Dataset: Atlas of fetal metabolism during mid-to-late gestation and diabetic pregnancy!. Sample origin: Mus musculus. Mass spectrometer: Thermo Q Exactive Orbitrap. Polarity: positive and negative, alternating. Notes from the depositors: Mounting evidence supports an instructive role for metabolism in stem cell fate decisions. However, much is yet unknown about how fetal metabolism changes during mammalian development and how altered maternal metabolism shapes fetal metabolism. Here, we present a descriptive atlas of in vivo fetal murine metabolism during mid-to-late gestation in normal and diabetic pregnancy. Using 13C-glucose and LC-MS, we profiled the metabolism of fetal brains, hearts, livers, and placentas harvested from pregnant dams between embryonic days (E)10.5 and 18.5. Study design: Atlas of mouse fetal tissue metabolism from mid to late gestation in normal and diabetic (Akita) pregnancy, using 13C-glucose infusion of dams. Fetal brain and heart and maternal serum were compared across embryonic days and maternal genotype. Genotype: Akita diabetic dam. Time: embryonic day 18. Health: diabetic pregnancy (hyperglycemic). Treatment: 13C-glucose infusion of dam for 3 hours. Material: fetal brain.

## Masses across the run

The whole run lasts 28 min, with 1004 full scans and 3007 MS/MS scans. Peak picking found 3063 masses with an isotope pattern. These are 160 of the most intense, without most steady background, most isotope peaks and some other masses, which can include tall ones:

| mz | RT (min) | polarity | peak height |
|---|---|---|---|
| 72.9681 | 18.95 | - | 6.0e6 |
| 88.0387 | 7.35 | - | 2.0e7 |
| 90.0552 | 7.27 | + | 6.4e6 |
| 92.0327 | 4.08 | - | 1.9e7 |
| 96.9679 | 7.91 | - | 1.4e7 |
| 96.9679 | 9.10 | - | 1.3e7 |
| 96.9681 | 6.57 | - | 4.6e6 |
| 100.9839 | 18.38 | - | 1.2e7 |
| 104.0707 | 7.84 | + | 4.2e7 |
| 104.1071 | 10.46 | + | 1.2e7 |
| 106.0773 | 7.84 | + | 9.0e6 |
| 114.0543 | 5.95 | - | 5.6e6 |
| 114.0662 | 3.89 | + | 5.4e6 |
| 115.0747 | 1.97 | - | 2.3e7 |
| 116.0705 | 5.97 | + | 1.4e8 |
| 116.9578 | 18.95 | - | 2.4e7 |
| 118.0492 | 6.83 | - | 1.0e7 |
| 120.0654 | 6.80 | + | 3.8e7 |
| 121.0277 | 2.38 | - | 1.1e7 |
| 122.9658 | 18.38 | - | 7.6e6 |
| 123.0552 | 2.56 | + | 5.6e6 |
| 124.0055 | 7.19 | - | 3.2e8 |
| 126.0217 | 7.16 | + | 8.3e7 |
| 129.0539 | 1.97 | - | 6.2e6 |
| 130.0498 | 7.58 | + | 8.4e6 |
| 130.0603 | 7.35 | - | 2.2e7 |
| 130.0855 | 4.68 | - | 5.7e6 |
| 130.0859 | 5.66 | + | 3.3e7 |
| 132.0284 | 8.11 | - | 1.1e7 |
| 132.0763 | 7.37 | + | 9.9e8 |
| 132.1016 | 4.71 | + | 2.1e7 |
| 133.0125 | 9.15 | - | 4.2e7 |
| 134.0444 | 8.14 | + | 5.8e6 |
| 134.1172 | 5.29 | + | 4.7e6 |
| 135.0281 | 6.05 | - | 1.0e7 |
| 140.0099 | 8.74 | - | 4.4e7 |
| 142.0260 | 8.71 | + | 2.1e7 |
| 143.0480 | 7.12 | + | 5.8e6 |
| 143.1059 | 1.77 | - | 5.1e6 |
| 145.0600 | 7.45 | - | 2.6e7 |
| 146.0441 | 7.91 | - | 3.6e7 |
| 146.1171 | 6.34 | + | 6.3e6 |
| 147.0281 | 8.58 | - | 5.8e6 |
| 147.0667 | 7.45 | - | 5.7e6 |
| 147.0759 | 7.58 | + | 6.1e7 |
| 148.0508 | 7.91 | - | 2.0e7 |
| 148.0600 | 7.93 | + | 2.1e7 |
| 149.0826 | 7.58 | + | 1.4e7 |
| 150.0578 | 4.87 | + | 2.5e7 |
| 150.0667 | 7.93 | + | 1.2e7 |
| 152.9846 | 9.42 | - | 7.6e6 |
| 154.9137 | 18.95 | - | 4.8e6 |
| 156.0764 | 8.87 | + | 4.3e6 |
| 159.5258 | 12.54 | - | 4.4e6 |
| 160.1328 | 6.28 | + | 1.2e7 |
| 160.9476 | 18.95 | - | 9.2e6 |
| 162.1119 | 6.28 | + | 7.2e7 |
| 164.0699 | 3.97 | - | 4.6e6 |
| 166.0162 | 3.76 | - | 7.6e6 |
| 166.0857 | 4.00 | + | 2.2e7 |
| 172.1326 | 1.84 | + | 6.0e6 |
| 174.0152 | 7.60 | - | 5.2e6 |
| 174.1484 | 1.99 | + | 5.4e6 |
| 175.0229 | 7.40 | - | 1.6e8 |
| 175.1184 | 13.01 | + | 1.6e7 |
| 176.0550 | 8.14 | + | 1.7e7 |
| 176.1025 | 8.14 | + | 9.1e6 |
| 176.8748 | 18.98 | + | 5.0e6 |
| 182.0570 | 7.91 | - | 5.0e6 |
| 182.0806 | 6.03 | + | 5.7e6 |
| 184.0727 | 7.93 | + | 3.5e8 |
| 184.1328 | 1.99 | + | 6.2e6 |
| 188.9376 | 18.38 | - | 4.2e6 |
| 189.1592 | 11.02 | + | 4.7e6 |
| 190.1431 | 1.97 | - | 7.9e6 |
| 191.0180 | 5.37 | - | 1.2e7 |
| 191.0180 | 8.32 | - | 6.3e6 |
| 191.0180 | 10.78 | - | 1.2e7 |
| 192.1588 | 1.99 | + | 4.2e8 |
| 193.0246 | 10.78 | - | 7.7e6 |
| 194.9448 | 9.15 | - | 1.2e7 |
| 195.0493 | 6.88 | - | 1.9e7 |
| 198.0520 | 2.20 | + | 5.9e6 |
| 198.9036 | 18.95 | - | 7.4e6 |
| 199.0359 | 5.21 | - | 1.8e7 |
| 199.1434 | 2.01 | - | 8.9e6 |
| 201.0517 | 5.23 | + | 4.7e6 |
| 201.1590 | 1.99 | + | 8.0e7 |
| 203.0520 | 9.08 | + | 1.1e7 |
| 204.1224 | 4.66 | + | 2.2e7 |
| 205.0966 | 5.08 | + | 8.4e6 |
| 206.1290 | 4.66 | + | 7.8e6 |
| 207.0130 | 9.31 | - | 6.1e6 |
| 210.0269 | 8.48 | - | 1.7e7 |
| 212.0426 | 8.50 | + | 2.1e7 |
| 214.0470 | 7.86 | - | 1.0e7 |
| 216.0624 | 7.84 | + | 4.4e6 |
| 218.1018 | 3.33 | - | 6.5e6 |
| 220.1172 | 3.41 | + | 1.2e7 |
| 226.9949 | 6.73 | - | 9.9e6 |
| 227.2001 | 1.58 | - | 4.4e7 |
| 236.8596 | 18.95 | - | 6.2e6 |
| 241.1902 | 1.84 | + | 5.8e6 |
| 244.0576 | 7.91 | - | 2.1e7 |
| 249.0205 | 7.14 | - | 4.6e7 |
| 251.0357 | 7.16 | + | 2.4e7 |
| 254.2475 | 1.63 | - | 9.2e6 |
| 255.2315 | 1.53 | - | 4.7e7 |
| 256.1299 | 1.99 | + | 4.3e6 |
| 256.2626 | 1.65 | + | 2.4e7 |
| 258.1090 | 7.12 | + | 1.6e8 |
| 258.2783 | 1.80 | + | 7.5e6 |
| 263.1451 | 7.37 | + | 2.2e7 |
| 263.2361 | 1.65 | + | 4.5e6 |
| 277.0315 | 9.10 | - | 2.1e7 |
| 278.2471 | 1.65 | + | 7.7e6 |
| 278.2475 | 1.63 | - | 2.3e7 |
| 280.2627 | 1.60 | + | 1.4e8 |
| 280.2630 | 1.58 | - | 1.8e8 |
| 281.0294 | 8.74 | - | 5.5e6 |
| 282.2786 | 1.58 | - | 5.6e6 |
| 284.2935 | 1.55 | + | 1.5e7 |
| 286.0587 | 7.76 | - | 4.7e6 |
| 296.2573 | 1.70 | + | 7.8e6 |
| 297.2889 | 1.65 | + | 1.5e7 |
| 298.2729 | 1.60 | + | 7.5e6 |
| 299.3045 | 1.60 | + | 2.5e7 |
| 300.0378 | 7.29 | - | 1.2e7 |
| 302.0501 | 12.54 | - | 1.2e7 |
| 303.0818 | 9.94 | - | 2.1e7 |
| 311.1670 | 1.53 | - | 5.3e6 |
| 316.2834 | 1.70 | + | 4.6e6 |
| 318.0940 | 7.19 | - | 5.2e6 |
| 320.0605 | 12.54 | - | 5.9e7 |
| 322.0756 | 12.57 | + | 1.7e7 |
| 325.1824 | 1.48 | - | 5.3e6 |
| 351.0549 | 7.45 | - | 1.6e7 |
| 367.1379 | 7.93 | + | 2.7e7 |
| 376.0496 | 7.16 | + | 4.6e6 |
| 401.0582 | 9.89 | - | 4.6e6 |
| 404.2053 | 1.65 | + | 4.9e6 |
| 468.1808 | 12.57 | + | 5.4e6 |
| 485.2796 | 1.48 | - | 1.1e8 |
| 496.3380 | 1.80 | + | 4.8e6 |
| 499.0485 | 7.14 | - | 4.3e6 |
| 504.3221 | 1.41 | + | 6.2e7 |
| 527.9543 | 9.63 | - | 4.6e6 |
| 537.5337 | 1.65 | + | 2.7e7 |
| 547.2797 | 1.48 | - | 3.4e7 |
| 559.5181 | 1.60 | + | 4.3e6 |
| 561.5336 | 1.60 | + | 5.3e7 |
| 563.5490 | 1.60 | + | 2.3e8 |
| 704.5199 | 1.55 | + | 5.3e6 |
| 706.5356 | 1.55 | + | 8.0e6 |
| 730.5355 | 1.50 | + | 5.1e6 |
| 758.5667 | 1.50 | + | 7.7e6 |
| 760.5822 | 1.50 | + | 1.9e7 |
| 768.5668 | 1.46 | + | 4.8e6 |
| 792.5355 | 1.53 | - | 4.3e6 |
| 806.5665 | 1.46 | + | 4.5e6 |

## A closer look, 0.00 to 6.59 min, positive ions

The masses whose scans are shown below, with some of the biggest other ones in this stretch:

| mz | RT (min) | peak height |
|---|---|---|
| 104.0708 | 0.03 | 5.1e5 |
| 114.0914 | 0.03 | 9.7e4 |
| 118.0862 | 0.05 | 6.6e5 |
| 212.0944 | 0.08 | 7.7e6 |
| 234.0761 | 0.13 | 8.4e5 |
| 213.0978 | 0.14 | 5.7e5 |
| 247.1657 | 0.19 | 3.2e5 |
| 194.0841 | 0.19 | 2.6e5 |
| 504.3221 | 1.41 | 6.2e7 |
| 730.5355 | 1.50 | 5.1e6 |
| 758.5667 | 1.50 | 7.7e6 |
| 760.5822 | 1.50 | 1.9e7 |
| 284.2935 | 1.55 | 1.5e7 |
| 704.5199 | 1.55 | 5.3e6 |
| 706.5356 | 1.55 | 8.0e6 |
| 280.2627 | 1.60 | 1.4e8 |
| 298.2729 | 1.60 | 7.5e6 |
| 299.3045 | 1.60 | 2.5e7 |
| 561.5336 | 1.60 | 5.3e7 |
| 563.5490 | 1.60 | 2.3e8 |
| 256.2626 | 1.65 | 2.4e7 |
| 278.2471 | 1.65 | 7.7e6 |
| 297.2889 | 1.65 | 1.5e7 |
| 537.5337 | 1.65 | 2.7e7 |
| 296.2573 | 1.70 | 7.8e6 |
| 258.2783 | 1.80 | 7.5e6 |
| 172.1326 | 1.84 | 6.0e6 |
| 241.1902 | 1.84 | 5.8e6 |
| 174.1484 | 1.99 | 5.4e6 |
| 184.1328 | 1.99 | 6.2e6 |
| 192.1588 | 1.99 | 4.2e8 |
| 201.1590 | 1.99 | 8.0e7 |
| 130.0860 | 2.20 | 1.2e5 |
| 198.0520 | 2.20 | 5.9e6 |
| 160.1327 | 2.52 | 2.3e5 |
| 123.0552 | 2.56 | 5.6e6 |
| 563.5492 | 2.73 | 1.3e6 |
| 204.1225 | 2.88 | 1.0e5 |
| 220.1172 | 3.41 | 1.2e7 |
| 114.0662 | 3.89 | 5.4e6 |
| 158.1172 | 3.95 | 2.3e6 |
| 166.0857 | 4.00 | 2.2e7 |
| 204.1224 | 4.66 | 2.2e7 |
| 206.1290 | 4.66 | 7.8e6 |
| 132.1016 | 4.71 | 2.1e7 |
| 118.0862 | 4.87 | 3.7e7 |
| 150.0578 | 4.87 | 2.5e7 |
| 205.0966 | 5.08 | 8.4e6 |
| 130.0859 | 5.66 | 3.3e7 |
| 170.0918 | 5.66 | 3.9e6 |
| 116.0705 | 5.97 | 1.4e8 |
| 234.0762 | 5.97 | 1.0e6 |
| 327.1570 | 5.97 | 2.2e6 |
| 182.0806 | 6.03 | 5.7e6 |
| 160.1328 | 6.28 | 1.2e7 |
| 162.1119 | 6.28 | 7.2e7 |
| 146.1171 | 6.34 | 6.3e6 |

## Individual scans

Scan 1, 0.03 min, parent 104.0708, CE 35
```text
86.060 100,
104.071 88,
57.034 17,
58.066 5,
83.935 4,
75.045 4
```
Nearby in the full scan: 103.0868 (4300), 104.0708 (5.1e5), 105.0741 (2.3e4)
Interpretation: Tentatively 3-aminoisobutanoic acid, CC(CN)C(=O)O or a related isomer (C4H9NO2, [M+H]+). (p = 0.70).
Assigned peaks:
104.071: C4H10NO2+ (precursor)
86.060: C4H8NO+
58.066: C3H8N+
57.034: C3H5O+
Possible structures for C4H9NO2 [M+H]+ (probability):
3-aminoisobutanoic acid, CC(CN)C(=O)O (40%)
not listed (60%)

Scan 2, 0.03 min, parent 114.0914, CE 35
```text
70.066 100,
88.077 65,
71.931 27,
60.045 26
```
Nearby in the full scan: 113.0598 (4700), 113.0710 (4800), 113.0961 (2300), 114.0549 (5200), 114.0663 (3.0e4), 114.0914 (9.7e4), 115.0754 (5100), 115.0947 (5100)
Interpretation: Composition C6H12NO+; not identified further. (p = 0.95).
Assigned peaks:
88.077: C4H10NO+
70.066: C4H8N+
60.045: C2H6NO+
Possible structures for C6H13NO2 [M+H-H2O]+ (probability):
4-(2-Hydroxyethyl)morpholine, OCCN1CCOCC1 (26%)
not listed (74%)

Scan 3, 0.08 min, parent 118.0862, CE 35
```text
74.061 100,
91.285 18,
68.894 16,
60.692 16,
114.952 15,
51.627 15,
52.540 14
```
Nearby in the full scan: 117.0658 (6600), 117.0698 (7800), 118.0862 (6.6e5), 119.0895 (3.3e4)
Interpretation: Composition C5H12NO2+; not identified further. (p = 1.00).
Assigned peaks:
74.061: C3H8NO+

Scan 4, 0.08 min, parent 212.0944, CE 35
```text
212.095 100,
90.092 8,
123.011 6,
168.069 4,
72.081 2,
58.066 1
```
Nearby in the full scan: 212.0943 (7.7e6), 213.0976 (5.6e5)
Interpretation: Composition C7H18NO4S+; not identified further. (p = 1.00).
Assigned peaks:
212.095: C7H18NO4S+ (precursor)
168.069: C5H14NO3S+
123.011: C3H7O3S+
90.092: C4H12NO+
72.081: C4H10N+
58.066: C3H8N+

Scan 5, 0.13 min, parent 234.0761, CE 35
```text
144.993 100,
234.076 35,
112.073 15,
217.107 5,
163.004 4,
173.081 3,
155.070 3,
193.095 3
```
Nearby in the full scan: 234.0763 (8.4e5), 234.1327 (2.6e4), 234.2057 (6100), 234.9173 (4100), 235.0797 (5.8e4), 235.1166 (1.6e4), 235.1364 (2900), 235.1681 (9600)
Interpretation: Likely formula C7H17NO4S ([M+Na]+, ion C7H17NNaO4S+). (p = 0.86).
Assigned peaks:
234.076: C7H17NNaO4S+ (precursor)
163.004: C3H8NaO4S+
144.993: C3H6NaO3S+
112.073: C4H11NNaO+
Possible structures for C7H17NO4S [M+Na]+ (probability):
C[N+](C)(CCO)CCCS(=O)(=O)[O-] (32%)
not listed (68%)

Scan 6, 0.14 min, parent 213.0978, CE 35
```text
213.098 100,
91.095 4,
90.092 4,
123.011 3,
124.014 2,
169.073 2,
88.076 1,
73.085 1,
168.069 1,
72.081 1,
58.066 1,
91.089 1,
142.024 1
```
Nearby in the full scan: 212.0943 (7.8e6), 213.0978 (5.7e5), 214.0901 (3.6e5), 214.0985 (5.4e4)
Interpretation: Composition C7H18NO4S+; not identified further. (p = 0.98) Likely class: Organic sulfonic acids and derivatives. What was isolated is the M+1 isotope of that ion.

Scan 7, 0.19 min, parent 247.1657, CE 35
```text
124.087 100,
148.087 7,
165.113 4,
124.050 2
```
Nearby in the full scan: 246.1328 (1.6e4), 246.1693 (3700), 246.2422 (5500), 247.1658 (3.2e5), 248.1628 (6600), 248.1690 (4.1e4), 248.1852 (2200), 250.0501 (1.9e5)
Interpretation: Tentative composition C12H19N6+. (p = 0.74).
Assigned peaks:
165.113: C8H13N4+
148.087: C8H10N3+
124.087: C6H10N3+

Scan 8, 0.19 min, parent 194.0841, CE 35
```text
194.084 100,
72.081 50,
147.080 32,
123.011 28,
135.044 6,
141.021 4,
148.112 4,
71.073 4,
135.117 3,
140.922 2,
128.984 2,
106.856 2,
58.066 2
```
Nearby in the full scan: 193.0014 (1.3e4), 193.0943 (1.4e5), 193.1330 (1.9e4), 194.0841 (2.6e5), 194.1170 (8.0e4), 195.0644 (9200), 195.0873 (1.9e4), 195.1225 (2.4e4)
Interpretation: Tentative composition C7H16NO3S+. (p = 0.77).
Assigned peaks:
194.084: C7H16NO3S+ (precursor)
123.011: C3H7O3S+
72.081: C4H10N+

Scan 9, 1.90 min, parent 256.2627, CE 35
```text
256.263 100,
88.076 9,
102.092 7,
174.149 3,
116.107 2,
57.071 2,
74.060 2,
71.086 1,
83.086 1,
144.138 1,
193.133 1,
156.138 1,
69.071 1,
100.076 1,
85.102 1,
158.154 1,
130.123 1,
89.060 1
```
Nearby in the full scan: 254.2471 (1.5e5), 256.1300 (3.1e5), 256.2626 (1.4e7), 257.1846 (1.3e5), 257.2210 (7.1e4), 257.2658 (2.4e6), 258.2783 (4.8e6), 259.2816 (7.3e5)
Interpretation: Palmitamide, C16H33NO, [M+H]+, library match (level 2). SMILES CCCCCCCCCCCCCCCC(N)=O Chain, branch and double-bond positions are not determined.
Assigned peaks:
256.263: C16H34NO+ (precursor)
158.154: C9H20NO+
144.138: C8H18NO+
130.123: C7H16NO+
116.107: C6H14NO+
102.092: C5H12NO+
100.076: C5H10NO+
88.076: C4H10NO+
85.102: C6H13+
83.086: C6H11+
74.060: C3H8NO+
71.086: C5H11+
69.071: C5H9+
57.071: C4H9+

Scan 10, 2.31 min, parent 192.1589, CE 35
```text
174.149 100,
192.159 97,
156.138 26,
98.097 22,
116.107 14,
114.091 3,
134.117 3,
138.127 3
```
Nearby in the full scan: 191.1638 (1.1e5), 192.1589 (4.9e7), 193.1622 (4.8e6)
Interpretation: [M+H]+ of Triisopropanolamine (C9H21NO3); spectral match. C(C(C)O)N(CC(C)O)CC(C)O.
Assigned peaks:
192.159: C9H22NO3+ (precursor)
174.149: C9H20NO2+
156.138: C9H18NO+
138.127: C9H16N+
116.107: C6H14NO+
114.091: C6H12NO+
98.097: C6H12N+

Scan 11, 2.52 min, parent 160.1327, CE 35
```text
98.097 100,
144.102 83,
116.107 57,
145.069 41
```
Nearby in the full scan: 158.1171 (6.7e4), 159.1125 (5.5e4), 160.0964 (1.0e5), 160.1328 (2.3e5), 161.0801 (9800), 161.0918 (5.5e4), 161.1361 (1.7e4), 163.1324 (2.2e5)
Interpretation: Composition C8H18NO2+; not identified further. (p = 1.00).
Assigned peaks:
144.102: C7H14NO2+
116.107: C6H14NO+
98.097: C6H12N+

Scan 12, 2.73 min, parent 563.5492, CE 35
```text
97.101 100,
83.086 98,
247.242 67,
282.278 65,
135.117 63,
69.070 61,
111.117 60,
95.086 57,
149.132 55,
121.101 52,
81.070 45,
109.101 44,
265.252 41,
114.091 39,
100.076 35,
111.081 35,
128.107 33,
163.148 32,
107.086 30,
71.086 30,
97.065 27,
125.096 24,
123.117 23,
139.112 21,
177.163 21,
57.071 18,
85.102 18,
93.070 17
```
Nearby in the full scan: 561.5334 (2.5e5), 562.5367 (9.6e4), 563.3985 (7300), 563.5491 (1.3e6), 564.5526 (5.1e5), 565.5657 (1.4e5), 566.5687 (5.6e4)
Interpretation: Composition C36H71N2O2+; not identified further. (p = 1.00).
Assigned peaks:
282.278: C18H36NO+
265.252: C18H33O+
247.242: C18H31+
177.163: C13H21+
163.148: C12H19+
149.132: C11H17+
139.112: C9H15O+
135.117: C10H15+
128.107: C7H14NO+
125.096: C8H13O+
123.117: C9H15+
121.101: C9H13+
114.091: C6H12NO+
111.117: C8H15+
111.081: C7H11O+
109.101: C8H13+
107.086: C8H11+
100.076: C5H10NO+
97.101: C7H13+
97.065: C6H9O+
95.086: C7H11+
93.070: C7H9+
85.102: C6H13+
83.086: C6H11+
81.070: C6H9+
71.086: C5H11+
69.070: C5H9+
57.071: C4H9+

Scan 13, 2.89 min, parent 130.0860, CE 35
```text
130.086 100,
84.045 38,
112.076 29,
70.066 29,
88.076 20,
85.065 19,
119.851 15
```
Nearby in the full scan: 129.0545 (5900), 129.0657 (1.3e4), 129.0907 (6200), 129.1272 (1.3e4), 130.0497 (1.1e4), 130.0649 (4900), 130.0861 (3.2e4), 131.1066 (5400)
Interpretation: Likely formula C6H11NO2 ([M+H]+, ion C6H12NO2+). (p = 0.80).
Assigned peaks:
130.086: C6H12NO2+ (precursor)
112.076: C6H10NO+
88.076: C4H10NO+
85.065: C5H9O+
84.045: C4H6NO+
70.066: C4H8N+

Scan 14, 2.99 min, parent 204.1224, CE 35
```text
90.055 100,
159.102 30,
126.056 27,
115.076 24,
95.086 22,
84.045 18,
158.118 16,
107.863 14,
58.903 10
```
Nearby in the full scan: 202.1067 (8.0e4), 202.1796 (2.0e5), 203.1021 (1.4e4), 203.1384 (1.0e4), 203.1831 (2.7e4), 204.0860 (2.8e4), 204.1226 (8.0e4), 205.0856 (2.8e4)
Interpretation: Tentative composition C9H18NO4+. (p = 0.89).
Assigned peaks:
159.102: C8H15O3+
158.118: C8H16NO2+
126.056: C6H8NO2+
115.076: C6H11O2+
95.086: C7H11+
90.055: C3H8NO2+
84.045: C4H6NO+

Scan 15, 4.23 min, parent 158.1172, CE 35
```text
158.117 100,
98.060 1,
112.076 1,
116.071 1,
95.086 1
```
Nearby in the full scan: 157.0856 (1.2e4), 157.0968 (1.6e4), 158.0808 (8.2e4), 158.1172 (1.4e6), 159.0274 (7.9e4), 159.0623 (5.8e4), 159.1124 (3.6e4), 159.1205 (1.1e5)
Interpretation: Likely formula C8H15NO2 ([M+H]+, ion C8H16NO2+). (p = 0.98).
Assigned peaks:
158.117: C8H16NO2+ (precursor)
116.071: C5H10NO2+
112.076: C6H10NO+
98.060: C5H8NO+
95.086: C7H11+

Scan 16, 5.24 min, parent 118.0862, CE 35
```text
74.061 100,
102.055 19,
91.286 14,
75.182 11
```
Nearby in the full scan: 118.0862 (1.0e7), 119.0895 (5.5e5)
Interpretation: Composition C5H12NO2+; not identified further. (p = 0.99).
Assigned peaks:
102.055: C4H8NO2+
74.061: C3H8NO+

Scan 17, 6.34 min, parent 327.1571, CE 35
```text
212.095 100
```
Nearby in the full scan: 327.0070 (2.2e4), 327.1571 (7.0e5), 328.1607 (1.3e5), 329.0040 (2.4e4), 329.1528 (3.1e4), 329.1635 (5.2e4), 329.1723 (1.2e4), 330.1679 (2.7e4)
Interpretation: Candidate ion formulas, none certain: C12H27N2O6S+ 0.09.

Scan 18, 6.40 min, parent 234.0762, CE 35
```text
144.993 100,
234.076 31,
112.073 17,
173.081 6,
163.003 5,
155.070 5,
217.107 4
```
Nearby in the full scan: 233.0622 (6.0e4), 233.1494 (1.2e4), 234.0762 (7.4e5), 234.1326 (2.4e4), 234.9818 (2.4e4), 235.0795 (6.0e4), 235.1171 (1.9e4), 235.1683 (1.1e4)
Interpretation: Likely formula C7H17NO4S ([M+Na]+, ion C7H17NNaO4S+). (p = 0.87).
Assigned peaks:
234.076: C7H17NNaO4S+ (precursor)
163.003: C3H8NaO4S+
144.993: C3H6NaO3S+
112.073: C4H11NNaO+
Possible structures for C7H17NO4S [M+Na]+ (probability):
C[N+](C)(CCO)CCCS(=O)(=O)[O-] (32%)
not listed (68%)

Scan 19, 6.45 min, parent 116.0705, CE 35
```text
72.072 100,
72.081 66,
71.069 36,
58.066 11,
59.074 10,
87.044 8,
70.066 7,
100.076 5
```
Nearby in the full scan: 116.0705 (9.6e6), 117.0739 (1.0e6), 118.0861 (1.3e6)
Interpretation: Tentative composition C5H10NO2+. Much of the strong signal is not assigned to this ion.

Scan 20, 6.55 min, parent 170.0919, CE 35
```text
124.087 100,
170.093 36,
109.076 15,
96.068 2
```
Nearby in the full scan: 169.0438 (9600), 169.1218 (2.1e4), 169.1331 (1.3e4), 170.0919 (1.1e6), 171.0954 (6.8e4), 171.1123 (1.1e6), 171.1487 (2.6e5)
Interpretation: Likely 1-Methyl-L-histidine, Cn1cnc(CC(N)C(=O)O)c1 (C7H11N3O2, [M+H]+). (p = 0.79).
Assigned peaks:
170.093: C7H12N3O2+ (precursor)
124.087: C6H10N3+
109.076: C6H9N2+
Possible structures for C7H11N3O2 [M+H]+ (probability):
1-Methyl-L-histidine, Cn1cnc(CC(N)C(=O)O)c1 (79%)
3-methylhistidine, Cn1cncc1CC(N)C(=O)O (4%)
not listed (17%)

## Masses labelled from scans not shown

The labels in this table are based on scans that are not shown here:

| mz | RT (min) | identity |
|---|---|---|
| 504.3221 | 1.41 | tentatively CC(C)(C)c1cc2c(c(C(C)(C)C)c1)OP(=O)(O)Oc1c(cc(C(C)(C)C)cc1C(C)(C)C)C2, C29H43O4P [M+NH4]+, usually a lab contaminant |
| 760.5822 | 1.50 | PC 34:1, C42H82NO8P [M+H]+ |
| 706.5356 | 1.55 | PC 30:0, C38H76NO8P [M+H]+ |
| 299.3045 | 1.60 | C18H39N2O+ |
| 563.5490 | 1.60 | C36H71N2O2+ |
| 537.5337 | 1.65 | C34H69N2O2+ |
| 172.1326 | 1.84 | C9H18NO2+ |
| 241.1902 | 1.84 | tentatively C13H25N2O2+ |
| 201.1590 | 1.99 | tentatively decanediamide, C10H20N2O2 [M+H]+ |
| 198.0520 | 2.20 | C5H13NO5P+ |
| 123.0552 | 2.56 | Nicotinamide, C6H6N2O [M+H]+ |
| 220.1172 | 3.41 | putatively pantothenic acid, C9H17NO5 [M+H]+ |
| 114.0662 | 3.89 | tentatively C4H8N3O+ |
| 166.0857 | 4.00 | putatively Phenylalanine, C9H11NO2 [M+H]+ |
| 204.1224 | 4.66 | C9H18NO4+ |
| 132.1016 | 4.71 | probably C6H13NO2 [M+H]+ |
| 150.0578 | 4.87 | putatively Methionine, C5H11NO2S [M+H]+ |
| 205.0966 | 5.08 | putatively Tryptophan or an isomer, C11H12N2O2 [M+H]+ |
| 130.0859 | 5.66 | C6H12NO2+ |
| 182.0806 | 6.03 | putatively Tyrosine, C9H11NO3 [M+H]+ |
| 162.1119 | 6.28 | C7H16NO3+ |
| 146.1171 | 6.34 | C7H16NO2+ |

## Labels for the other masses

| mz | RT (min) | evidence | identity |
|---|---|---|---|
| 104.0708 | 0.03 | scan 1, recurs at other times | tentatively 3-aminoisobutanoic acid or an isomer, C4H9NO2 [M+H]+ (perhaps background, or a peak's tail) |
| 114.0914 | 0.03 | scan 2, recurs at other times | C6H12NO+ (perhaps background, or a peak's tail) |
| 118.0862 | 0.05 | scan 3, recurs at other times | C5H12NO2+ (perhaps background, or a peak's tail) |
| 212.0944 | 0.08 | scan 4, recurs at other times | C7H18NO4S+ (perhaps background, or a peak's tail) |
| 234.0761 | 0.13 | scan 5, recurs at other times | probably C7H17NO4S [M+Na]+ (perhaps background, or a peak's tail) |
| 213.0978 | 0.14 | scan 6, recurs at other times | perhaps an isotope peak of C7H18NO4S+ (perhaps background, or a peak's tail) |
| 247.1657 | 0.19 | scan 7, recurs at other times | tentatively C12H19N6+ (perhaps background, or a peak's tail) |
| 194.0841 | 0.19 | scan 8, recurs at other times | tentatively C7H16NO3S+ (perhaps background, or a peak's tail) |
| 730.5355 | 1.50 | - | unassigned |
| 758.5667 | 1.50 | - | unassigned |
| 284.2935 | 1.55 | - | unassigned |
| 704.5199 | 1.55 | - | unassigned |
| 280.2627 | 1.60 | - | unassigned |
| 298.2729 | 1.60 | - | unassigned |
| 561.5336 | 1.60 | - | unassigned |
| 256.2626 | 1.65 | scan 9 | putatively Palmitamide or an isomer, C16H33NO [M+H]+, usually a lab contaminant |
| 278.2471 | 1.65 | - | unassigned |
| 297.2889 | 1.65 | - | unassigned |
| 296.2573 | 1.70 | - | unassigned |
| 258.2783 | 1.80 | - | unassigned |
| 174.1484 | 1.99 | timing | probably [M+H-H2O]+ of the molecule that gives 192.1588 (putatively Triisopropanolamine), usually a lab contaminant |
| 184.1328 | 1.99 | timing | probably [M+H-NH3]+ of the molecule that gives 201.1590 (tentatively decanediamide) |
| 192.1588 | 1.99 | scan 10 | putatively Triisopropanolamine, C9H21NO3 [M+H]+, usually a lab contaminant |
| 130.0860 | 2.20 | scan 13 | probably C6H11NO2 [M+H]+ |
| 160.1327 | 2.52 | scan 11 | C8H18NO2+ |
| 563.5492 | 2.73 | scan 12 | C36H71N2O2+ |
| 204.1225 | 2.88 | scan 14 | tentatively C9H18NO4+ |
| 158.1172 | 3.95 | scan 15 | probably C8H15NO2 [M+H]+ |
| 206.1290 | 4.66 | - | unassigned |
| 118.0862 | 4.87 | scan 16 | C5H12NO2+ |
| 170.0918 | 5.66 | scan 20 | likely 1-Methyl-L-histidine, C7H11N3O2 [M+H]+ |
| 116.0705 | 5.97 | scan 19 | tentatively C5H10NO2+ (the spectrum may be mixed) |
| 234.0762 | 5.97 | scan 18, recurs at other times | probably C7H17NO4S [M+Na]+ (perhaps background, or a peak's tail) |
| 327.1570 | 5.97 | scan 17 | unassigned |
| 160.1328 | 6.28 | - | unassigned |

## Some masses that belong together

- At 1.99 min, 2 masses probably come from one molecule, putatively Triisopropanolamine (C9H21NO3), usually a lab contaminant: 192.1588 [M+H]+ and 174.1484 [M+H-H2O]+.
- At 1.99 min, 2 masses probably come from one molecule, tentatively decanediamide (C10H20N2O2): 201.1590 [M+H]+ and 184.1328 [M+H-NH3]+.